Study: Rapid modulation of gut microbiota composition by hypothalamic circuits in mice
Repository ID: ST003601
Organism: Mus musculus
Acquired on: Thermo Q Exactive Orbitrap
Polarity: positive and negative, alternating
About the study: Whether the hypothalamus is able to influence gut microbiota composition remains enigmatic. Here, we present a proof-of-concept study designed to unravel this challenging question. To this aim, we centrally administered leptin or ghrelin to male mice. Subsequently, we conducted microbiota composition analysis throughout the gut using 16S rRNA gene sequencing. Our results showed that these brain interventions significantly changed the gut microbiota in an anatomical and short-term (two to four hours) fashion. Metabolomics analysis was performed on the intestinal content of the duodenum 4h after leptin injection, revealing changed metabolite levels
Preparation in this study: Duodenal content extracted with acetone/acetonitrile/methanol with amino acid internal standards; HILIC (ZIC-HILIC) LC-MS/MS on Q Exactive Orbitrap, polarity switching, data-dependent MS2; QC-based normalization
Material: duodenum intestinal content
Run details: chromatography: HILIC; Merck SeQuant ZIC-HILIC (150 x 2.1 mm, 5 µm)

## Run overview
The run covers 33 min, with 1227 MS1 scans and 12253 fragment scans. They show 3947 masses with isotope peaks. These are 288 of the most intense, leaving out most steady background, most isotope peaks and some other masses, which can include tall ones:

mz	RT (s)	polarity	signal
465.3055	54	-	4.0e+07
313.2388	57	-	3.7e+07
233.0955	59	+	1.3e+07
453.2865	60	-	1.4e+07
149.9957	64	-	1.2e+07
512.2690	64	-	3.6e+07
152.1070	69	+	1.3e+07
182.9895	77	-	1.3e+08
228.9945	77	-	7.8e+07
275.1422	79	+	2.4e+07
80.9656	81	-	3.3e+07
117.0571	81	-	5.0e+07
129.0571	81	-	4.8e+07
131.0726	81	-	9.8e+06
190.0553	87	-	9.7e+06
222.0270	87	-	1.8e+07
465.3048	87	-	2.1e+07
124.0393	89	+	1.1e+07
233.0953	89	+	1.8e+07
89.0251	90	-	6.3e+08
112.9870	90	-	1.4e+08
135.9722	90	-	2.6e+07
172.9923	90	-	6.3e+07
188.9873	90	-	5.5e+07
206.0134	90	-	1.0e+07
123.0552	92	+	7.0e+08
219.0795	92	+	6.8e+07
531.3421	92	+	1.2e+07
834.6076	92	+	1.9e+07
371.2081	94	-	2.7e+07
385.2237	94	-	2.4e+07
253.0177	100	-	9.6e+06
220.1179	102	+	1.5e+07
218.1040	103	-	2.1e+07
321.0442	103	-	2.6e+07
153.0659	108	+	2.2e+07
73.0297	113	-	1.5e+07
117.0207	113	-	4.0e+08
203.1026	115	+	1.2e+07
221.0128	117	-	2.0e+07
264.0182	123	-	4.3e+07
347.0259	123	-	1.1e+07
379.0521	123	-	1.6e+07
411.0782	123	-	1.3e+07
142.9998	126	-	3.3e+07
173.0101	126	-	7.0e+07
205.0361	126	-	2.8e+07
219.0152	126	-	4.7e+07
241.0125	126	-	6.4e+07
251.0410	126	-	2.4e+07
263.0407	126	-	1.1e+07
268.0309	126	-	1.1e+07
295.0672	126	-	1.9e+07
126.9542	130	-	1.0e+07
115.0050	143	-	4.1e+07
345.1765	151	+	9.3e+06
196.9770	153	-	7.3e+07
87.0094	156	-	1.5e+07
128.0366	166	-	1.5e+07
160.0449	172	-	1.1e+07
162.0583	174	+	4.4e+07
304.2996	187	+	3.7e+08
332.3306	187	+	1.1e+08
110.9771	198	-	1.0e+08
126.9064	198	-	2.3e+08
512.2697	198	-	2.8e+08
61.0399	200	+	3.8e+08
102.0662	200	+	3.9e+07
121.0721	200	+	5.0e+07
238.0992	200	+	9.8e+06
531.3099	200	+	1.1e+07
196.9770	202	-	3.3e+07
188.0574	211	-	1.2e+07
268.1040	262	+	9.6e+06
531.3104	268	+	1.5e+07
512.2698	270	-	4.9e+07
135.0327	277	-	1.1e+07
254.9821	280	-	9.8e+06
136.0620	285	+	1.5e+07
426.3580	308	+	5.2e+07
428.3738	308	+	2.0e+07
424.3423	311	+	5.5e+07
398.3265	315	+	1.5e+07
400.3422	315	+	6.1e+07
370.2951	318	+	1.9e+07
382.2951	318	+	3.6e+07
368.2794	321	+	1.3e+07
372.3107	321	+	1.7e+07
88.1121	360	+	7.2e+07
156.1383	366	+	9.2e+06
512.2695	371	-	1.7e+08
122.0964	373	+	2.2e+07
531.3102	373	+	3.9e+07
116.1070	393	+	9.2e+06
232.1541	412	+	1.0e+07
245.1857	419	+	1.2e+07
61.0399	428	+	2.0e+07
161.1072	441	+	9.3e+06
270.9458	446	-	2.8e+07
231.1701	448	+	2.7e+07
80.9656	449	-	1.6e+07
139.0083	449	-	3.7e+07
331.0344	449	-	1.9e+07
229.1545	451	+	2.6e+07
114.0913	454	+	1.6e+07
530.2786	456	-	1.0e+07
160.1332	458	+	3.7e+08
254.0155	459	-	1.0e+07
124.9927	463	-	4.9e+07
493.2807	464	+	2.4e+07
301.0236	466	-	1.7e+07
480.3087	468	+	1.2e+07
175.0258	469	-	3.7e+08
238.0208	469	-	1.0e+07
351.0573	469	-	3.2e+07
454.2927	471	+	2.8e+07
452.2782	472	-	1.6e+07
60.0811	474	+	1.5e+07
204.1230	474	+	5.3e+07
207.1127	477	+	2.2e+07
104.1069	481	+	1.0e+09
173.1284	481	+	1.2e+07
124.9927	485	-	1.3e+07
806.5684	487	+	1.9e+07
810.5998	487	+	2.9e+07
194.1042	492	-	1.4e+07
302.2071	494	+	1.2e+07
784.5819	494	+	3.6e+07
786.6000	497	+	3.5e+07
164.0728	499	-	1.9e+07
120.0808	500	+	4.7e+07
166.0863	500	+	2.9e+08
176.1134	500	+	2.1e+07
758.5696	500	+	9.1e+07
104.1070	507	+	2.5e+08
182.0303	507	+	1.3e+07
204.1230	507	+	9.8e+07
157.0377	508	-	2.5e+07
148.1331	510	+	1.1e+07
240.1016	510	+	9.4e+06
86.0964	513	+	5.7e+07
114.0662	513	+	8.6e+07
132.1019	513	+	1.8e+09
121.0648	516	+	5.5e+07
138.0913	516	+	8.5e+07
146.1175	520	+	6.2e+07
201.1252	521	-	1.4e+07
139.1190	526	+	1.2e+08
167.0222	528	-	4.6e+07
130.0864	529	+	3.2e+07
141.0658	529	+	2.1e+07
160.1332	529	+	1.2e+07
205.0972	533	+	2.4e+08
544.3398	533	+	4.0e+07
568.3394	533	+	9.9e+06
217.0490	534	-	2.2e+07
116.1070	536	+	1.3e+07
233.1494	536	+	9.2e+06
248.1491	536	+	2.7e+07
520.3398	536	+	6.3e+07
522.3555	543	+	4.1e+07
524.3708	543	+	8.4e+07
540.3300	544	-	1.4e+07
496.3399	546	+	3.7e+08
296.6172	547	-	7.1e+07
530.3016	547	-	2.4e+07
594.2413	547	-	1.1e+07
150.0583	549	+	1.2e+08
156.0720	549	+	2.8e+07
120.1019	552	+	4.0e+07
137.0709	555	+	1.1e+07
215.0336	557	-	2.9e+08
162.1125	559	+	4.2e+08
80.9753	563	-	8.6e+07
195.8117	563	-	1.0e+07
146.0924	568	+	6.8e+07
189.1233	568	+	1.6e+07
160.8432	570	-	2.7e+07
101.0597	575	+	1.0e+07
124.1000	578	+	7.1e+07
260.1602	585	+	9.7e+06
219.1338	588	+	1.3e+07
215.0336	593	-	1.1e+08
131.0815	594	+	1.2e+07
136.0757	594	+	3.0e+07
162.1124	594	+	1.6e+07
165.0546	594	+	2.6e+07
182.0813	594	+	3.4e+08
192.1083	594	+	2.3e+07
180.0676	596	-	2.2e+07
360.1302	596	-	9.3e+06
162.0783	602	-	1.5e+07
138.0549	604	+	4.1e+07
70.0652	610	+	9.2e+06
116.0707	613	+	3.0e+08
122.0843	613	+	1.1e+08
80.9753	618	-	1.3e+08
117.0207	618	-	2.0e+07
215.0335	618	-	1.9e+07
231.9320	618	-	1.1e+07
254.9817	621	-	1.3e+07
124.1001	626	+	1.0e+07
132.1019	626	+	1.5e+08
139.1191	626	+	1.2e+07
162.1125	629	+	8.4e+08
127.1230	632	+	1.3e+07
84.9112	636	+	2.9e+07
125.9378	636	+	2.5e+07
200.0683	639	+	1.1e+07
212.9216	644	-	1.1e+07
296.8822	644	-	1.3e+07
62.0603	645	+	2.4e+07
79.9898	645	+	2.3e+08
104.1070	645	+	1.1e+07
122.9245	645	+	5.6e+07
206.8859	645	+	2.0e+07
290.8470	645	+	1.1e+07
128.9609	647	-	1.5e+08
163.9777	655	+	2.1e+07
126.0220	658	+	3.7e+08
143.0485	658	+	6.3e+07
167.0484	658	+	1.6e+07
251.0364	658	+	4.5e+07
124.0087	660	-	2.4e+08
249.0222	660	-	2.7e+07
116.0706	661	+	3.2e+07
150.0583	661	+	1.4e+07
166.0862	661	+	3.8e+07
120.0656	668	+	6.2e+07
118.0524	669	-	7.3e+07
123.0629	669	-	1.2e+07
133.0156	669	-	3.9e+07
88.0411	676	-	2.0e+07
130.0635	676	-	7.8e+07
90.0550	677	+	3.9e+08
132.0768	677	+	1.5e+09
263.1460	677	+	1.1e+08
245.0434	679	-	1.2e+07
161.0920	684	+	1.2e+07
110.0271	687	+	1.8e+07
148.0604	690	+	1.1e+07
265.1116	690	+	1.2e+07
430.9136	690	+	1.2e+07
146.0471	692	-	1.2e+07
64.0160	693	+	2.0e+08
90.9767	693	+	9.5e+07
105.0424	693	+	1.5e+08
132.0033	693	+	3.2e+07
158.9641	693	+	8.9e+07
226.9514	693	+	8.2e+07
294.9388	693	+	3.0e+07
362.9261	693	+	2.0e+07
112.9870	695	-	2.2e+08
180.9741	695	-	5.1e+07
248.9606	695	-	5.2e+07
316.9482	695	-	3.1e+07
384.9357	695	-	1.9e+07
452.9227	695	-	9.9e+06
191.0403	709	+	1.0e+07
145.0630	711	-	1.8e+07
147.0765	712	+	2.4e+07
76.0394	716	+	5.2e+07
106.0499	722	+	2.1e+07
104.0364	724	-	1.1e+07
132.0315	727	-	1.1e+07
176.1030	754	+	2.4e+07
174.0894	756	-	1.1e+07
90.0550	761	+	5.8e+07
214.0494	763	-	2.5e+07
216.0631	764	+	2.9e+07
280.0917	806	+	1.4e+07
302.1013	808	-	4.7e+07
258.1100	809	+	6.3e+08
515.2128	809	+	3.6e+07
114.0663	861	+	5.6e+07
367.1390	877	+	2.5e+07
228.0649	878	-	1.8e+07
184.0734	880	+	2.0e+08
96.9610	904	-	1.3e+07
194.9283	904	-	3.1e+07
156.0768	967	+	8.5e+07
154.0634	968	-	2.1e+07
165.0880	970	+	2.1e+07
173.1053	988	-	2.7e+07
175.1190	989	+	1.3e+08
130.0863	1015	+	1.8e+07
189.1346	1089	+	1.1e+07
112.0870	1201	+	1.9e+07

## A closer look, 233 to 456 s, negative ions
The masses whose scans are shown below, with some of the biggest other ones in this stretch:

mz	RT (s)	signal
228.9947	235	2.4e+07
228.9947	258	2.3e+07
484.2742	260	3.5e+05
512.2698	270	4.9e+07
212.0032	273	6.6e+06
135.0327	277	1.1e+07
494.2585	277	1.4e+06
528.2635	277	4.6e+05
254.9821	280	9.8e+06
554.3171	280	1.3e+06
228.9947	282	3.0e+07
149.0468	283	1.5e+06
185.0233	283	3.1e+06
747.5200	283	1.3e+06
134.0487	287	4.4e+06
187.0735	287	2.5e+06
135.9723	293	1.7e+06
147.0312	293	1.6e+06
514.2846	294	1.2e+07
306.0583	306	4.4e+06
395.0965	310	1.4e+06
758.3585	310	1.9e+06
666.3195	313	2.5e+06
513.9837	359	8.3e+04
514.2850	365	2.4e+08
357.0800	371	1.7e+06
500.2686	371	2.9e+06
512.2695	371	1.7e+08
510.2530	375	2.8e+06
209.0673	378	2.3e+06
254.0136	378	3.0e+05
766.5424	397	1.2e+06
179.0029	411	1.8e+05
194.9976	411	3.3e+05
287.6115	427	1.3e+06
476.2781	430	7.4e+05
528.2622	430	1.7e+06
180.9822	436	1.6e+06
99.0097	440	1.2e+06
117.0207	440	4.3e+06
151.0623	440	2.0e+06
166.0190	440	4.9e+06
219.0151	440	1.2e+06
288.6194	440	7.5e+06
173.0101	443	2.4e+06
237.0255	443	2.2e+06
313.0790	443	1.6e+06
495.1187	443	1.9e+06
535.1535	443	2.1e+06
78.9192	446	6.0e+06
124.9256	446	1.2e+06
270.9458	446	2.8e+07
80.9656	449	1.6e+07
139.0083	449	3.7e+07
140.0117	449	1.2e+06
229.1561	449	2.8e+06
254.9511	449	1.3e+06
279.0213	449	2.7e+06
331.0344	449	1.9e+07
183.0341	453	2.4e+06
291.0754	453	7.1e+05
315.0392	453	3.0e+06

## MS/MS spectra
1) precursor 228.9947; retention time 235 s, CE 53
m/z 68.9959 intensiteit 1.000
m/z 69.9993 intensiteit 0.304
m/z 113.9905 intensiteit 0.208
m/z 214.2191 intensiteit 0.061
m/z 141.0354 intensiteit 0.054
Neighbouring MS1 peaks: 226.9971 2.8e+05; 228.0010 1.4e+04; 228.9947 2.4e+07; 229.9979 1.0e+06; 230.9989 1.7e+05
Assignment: The ion is C4H3F6O4-. A better scan would help confirm this. (p = 0.97)

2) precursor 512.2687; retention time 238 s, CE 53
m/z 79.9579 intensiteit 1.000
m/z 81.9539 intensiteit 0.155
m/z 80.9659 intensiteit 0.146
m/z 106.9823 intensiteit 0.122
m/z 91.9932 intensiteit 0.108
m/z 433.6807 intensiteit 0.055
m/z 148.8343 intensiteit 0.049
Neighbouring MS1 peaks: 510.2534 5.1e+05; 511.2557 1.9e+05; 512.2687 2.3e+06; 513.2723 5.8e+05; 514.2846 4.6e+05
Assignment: Likely formula C26H43NO7S ([M-H]-, ion C26H42NO7S-). (p = 0.89). Likely class: Steroids and steroid derivatives.
Chance of each structure for C26H43NO7S [M-H]-: CC(C=CC(=O)NCCS(=O)(=O)O)C1CCC2C3C(O)C(O)C4CC(O)CCC4(C)C3CCC12C (0.15); CC(CCC(=O)NCCS(=O)(=O)O)C1CCC2C3C(O)C=C4CC(O)CCC4(C)C3CC(O)C12C (in silico) (0.03); none of these (0.82)

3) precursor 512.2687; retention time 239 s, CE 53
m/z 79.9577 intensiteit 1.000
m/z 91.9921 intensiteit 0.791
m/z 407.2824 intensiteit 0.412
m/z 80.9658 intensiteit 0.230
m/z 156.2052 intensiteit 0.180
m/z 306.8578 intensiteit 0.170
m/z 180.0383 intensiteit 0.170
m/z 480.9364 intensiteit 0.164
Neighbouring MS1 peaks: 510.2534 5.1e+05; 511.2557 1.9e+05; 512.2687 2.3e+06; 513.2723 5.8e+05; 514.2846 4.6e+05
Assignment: Best ion formula, uncertain: C26H42NO7S-. A better scan would help confirm this.

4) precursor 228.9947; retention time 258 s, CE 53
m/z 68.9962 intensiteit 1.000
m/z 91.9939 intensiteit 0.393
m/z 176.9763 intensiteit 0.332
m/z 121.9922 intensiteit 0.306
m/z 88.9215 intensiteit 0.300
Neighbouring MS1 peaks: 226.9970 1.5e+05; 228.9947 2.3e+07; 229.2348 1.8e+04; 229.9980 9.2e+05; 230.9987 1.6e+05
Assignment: The ion is C4H3F6O4-. A better scan would help confirm this. Some main peaks are unassigned, so the spectrum may be mixed.

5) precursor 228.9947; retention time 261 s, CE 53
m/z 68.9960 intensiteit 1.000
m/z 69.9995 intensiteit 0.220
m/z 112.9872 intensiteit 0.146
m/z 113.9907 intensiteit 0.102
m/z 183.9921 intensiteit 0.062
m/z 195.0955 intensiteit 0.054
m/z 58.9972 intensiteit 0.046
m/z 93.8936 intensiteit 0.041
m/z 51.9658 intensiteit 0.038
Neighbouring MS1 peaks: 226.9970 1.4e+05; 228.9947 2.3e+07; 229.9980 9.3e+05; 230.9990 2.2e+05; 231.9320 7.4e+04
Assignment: The ion is C4H3F6O4-. (p = 0.96) Likely class: Organooxygen compounds. A better scan would help confirm this.

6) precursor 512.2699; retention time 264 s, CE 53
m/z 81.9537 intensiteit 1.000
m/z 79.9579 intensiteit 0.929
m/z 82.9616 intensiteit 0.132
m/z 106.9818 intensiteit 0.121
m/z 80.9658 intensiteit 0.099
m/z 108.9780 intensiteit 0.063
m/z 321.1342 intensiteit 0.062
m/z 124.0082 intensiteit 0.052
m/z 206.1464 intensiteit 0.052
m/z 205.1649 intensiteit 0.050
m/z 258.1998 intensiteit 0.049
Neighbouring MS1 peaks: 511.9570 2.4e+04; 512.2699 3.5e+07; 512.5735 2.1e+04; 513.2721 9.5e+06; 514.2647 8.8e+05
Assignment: Likely formula C26H43NO7S ([M-H]-, ion C26H42NO7S-). Some main peaks are unassigned, so the spectrum may be mixed.

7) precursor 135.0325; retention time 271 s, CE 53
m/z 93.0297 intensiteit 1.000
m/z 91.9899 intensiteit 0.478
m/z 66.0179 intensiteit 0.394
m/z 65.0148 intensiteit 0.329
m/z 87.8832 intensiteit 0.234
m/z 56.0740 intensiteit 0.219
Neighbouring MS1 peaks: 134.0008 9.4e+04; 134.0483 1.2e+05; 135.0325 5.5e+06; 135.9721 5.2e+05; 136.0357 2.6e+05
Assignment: Best ion formula, uncertain: C5H3N4O-. Some main peaks are unassigned, so the spectrum may be mixed.

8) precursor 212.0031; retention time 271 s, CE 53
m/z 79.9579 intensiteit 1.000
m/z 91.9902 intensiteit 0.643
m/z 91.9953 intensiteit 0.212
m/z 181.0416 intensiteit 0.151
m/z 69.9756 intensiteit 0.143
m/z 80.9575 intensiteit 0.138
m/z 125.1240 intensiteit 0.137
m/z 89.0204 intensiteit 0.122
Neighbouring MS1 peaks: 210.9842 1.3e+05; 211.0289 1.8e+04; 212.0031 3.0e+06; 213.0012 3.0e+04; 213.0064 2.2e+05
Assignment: Likely inorganic or metal-containing ion. A better scan would help confirm this. (p = 0.78)

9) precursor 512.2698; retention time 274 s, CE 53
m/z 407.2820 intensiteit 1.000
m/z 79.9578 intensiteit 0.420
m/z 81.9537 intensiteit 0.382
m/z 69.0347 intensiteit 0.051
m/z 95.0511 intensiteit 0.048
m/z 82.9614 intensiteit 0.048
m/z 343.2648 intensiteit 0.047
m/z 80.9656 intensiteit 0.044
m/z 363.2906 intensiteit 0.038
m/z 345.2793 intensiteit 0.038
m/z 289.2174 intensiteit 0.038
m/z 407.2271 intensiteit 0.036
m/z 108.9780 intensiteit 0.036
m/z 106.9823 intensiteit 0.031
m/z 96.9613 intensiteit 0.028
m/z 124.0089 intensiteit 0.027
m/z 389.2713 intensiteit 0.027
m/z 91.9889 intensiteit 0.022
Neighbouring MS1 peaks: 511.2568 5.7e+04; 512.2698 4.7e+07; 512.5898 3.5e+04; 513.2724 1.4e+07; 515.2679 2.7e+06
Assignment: Best ion formula, uncertain: C26H42NO7S-. (p = 0.60). Likely class: Steroids and steroid derivatives.
Chance of each structure for C26H43NO7S [M-H]-: CC(CCC(=O)O)C1CCC2C3C(O)CC4CC(OC(=O)NS(C)=O)CCC4(C)C3CC(O)C12C (in silico) (0.13); none of these (0.87)

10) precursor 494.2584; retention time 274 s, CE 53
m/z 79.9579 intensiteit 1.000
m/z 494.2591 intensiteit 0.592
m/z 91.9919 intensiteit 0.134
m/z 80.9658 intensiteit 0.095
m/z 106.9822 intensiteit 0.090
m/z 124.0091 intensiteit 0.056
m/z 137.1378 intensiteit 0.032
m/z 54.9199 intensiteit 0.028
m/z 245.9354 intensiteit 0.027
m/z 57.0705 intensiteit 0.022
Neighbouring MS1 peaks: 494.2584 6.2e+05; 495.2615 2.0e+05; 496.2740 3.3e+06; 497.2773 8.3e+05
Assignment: Likely formula C26H41NO6S ([M-H]-, ion C26H40NO6S-). (p = 0.88). Likely class: Steroids and steroid derivatives.
Chance of each structure for C26H41NO6S [M-H]-: CC(=CCC(=O)NCCS(=O)(=O)O)C1CCC2C3C(O)CC4CC(=O)CCC4(C)C3CCC12C (0.06); CC(CCC(=O)NCCS(=O)(=O)O)C1CCC2C3C=CC4CC(=O)CCC4(C)C3CC(O)C12C (in silico) (0.04); none of these (0.90)

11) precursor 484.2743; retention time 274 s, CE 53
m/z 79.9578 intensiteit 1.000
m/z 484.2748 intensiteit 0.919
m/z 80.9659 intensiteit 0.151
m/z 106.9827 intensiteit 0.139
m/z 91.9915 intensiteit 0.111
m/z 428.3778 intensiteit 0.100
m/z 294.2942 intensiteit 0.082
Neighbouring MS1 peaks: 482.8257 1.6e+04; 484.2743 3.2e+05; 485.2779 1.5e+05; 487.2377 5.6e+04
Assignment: [M-H]- of C25H43NO6S; probably CC(CC(=O)NCCS(=O)(=O)O)C1CCC2C3C(O)CC4CC(O)CCC4(C)C3CCC12C or a near isomer. (p = 0.71).
Chance of each structure for C25H43NO6S [M-H]-: CC(CC(=O)NCCS(=O)(=O)O)C1CCC2C3C(O)CC4CC(O)CCC4(C)C3CCC12C (0.08); CC12CCC(O)CC1CCC1C2CC(O)C2(C)C(CCCC(=O)NCCS(=O)(=O)O)CCC12 (0.07); CC(CC(=O)NCCS(=O)(=O)O)C1CCC2C1C(C)CC1C2C(O)CC2CC(O)CCC21C (0.04); CC12CCCCC1CC(O)C1C2CC(O)C2(C)C(CCCC(=O)NCCS(=O)(=O)O)CCC12 (0.03); none of these (0.78)

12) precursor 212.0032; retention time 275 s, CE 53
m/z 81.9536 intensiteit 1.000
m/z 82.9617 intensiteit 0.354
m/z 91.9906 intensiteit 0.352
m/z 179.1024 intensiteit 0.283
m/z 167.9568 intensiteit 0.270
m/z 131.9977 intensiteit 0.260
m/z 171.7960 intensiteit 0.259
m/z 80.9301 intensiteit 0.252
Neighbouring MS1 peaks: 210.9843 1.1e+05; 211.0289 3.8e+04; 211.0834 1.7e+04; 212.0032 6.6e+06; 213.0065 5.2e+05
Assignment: Likely inorganic or metal-containing ion. (p = 0.65)

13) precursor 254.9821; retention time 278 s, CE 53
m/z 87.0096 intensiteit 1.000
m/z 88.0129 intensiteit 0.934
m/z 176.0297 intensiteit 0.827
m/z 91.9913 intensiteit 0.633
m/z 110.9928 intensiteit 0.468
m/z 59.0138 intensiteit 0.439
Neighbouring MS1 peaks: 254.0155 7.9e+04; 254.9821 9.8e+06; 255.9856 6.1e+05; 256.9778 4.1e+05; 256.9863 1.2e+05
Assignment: Likely formula C6H8O9S ([M-H]-, ion C6H7O9S-). A better scan would help confirm this. (p = 0.91).
Chance of each structure for C6H8O9S [M-H]-: ascorbic acid 2-sulfate, O=C1OC(C(O)CO)C(O)=C1OS(=O)(=O)O (0.38); Ascorbic acid 3-sulfate, O=C1OC(C(O)CO)C(OS(=O)(=O)O)=C1O (0.18); none of these (0.44)

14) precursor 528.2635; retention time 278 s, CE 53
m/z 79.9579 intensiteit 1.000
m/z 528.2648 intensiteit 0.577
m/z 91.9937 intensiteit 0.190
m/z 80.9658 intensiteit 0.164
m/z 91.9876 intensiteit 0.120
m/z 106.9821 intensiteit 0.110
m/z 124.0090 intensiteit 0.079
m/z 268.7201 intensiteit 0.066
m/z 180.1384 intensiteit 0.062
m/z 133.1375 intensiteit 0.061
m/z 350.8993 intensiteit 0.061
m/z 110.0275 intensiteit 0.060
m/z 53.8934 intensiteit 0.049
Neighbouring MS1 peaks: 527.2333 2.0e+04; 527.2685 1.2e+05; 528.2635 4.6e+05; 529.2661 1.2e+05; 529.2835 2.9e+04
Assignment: Tentative formulas, best first: C26H42NO8S- 0.27. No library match.

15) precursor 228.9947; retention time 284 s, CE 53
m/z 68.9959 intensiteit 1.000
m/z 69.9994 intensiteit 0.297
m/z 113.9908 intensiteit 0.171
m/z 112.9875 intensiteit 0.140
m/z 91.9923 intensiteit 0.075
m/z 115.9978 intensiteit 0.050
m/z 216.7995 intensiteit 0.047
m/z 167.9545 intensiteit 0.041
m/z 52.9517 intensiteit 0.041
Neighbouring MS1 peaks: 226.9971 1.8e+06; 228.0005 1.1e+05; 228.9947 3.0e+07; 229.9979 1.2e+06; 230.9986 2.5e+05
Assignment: The ion is C4H3F6O4-. (p = 0.96) Likely class: Organooxygen compounds. A better scan would help confirm this.

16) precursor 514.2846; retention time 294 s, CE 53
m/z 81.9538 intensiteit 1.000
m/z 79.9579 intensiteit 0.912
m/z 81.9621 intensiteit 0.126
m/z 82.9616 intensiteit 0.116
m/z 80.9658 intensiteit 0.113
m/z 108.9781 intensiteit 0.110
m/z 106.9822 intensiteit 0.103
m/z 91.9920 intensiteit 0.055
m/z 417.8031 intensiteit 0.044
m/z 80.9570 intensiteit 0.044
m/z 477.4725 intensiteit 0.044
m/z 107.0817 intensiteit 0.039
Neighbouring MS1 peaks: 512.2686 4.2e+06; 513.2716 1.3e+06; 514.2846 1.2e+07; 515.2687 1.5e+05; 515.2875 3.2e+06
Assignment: Best ion formula, uncertain: C26H44NO7S-. Some main peaks are unassigned, so the spectrum may be mixed.

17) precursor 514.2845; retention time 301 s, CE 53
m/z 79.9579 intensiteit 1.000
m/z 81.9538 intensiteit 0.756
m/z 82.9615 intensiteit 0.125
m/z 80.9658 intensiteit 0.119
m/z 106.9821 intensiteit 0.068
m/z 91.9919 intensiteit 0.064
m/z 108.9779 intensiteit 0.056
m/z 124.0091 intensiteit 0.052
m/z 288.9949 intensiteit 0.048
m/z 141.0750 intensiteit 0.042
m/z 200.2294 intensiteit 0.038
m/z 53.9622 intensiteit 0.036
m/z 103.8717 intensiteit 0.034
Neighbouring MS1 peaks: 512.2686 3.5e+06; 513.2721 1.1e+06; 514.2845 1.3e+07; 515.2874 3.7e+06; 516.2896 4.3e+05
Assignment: Likely formula C26H45NO7S ([M-H]-, ion C26H44NO7S-). (p = 0.84). Likely class: Steroids and steroid derivatives.
Chance of each structure for C26H45NO7S [M-H]-: taurohyocholic acid, CC(CCC(=O)NCCS(=O)(=O)O)C1CCC2C3C(O)C(O)C4CC(O)CCC4(C)C3CCC12C (0.07); Taurocholic acid, CC(CCC(=O)NCCS(=O)(=O)O)C1CCC2C3C(O)CC4CC(O)CCC4(C)C3CC(O)C12C (0.06); CC(CCC(=O)NCCS(=O)(=O)O)C1CCC2C3(O)CCC4CC(O)CCC4(C)C3CC(O)C12C (0.04); none of these (0.83)

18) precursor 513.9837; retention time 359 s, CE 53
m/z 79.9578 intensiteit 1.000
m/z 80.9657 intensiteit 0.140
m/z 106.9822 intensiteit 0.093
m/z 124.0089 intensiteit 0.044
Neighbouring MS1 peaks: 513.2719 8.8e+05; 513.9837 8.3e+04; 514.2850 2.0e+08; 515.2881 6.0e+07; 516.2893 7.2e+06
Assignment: Likely inorganic or metal-containing ion. (p = 0.80) The spectrum may be mixed.

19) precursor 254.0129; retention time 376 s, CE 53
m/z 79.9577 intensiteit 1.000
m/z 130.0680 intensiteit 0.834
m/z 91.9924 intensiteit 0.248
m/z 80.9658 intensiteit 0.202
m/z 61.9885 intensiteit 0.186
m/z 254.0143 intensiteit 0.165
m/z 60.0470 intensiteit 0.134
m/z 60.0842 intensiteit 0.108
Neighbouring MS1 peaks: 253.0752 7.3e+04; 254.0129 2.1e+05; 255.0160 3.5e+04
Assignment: Best ion formula, uncertain: C10H8NO5S-. The call may need more than this one scan. (p = 0.68)

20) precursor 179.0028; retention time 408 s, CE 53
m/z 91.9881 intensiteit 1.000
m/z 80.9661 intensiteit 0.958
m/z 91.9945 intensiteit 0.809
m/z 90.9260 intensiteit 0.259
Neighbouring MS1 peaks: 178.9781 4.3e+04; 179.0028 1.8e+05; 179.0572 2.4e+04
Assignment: Likely inorganic or metal-containing ion. A better scan would help confirm this. (p = 0.78)

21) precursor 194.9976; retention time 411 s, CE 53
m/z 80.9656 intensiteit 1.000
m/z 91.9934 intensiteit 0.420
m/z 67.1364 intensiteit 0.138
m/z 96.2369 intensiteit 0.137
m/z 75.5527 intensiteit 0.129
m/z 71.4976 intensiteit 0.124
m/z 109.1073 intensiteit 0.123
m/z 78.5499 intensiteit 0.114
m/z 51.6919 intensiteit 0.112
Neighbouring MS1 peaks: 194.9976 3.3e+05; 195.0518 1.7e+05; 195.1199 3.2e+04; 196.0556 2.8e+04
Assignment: Likely formula C5H8O6S ([M-H]-, ion C5H7O6S-). A better scan would help confirm this. (p = 0.70)

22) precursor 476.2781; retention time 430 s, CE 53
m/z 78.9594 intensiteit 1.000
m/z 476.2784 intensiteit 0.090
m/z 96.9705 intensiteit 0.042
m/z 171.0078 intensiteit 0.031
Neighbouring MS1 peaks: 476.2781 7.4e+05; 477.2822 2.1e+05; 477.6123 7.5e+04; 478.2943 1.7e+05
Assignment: Likely formula C23H44NO7P ([M-H]-, ion C23H43NO7P-). (p = 0.95).
Chance of each structure for C23H44NO7P [M-H]-: GP-NAE 18:2, CCCCCC=CCC=CCCCCCCCC(=O)NCCOP(=O)(O)OCC(O)CO (0.46); CCCCCC=CCC=CCCCCCCCC(=O)C(CN)OP(=O)(O)OCC(O)CO (0.11); none of these (0.43)

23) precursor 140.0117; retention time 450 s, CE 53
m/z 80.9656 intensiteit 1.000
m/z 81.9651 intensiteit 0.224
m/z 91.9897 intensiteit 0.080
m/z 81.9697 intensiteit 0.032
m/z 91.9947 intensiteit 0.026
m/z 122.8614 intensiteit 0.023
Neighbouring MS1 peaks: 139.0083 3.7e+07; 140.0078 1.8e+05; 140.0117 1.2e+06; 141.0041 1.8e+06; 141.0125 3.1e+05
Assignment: Likely inorganic or metal-containing ion. (p = 0.80)

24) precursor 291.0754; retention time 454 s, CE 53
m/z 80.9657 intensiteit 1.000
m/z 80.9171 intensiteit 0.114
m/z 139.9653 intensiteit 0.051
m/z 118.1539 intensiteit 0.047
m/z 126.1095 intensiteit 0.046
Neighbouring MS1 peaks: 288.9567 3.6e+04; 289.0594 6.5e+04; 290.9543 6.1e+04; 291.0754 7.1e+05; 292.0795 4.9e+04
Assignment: The ion is C8H19O9S-. (p = 0.92)

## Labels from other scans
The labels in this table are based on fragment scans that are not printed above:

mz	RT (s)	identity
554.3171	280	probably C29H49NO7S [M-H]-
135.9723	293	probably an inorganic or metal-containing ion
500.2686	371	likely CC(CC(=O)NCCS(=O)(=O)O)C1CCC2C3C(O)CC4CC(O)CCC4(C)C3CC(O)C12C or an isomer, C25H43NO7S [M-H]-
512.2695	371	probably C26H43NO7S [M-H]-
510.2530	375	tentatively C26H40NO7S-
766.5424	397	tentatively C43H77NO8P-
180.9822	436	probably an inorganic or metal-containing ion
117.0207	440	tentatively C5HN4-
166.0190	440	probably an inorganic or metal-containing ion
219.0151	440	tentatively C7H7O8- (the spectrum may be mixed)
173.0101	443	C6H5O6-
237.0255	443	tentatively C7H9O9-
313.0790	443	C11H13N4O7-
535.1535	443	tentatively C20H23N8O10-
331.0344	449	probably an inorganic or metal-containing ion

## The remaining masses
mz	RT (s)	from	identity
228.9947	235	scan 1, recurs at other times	probably C4H3F6O4- (perhaps background, or a peak's tail)
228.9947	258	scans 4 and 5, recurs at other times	probably C4H3F6O4- (the spectrum may be mixed) (perhaps background, or a peak's tail)
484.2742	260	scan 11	likely CC(CC(=O)NCCS(=O)(=O)O)C1CCC2C3C(O)CC4CC(O)CCC4(C)C3CCC12C or an isomer, C25H43NO6S [M-H]-
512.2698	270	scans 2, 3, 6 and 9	probably C26H43NO7S [M-H]-
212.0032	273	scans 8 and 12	probably an inorganic or metal-containing ion
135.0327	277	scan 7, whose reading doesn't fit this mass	unassigned
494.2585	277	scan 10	probably C26H41NO6S [M-H]-
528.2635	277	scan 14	unassigned
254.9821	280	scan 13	probably C6H8O9S [M-H]-
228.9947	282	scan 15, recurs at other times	probably C4H3F6O4- (perhaps background, or a peak's tail)
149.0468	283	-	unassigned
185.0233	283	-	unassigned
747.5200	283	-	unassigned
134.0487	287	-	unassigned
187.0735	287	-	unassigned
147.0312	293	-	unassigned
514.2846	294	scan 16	tentatively C26H44NO7S- (the spectrum may be mixed)
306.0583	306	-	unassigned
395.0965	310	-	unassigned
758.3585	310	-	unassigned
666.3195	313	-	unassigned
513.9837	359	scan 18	probably an inorganic or metal-containing ion
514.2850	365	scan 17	probably C26H45NO7S [M-H]-
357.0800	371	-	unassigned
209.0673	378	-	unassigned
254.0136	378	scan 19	tentatively C10H8NO5S-
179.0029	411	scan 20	probably an inorganic or metal-containing ion
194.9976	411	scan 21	probably C5H8O6S [M-H]-
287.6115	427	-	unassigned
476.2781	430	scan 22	probably C23H44NO7P [M-H]-
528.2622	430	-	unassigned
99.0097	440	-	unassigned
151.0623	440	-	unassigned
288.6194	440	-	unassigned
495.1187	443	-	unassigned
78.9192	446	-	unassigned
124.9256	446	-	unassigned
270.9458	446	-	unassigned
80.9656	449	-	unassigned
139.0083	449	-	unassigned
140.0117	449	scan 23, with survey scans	probably an isotope peak of 139.0083
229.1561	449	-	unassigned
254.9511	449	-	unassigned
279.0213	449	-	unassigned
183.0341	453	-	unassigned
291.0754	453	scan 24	C8H19O9S-
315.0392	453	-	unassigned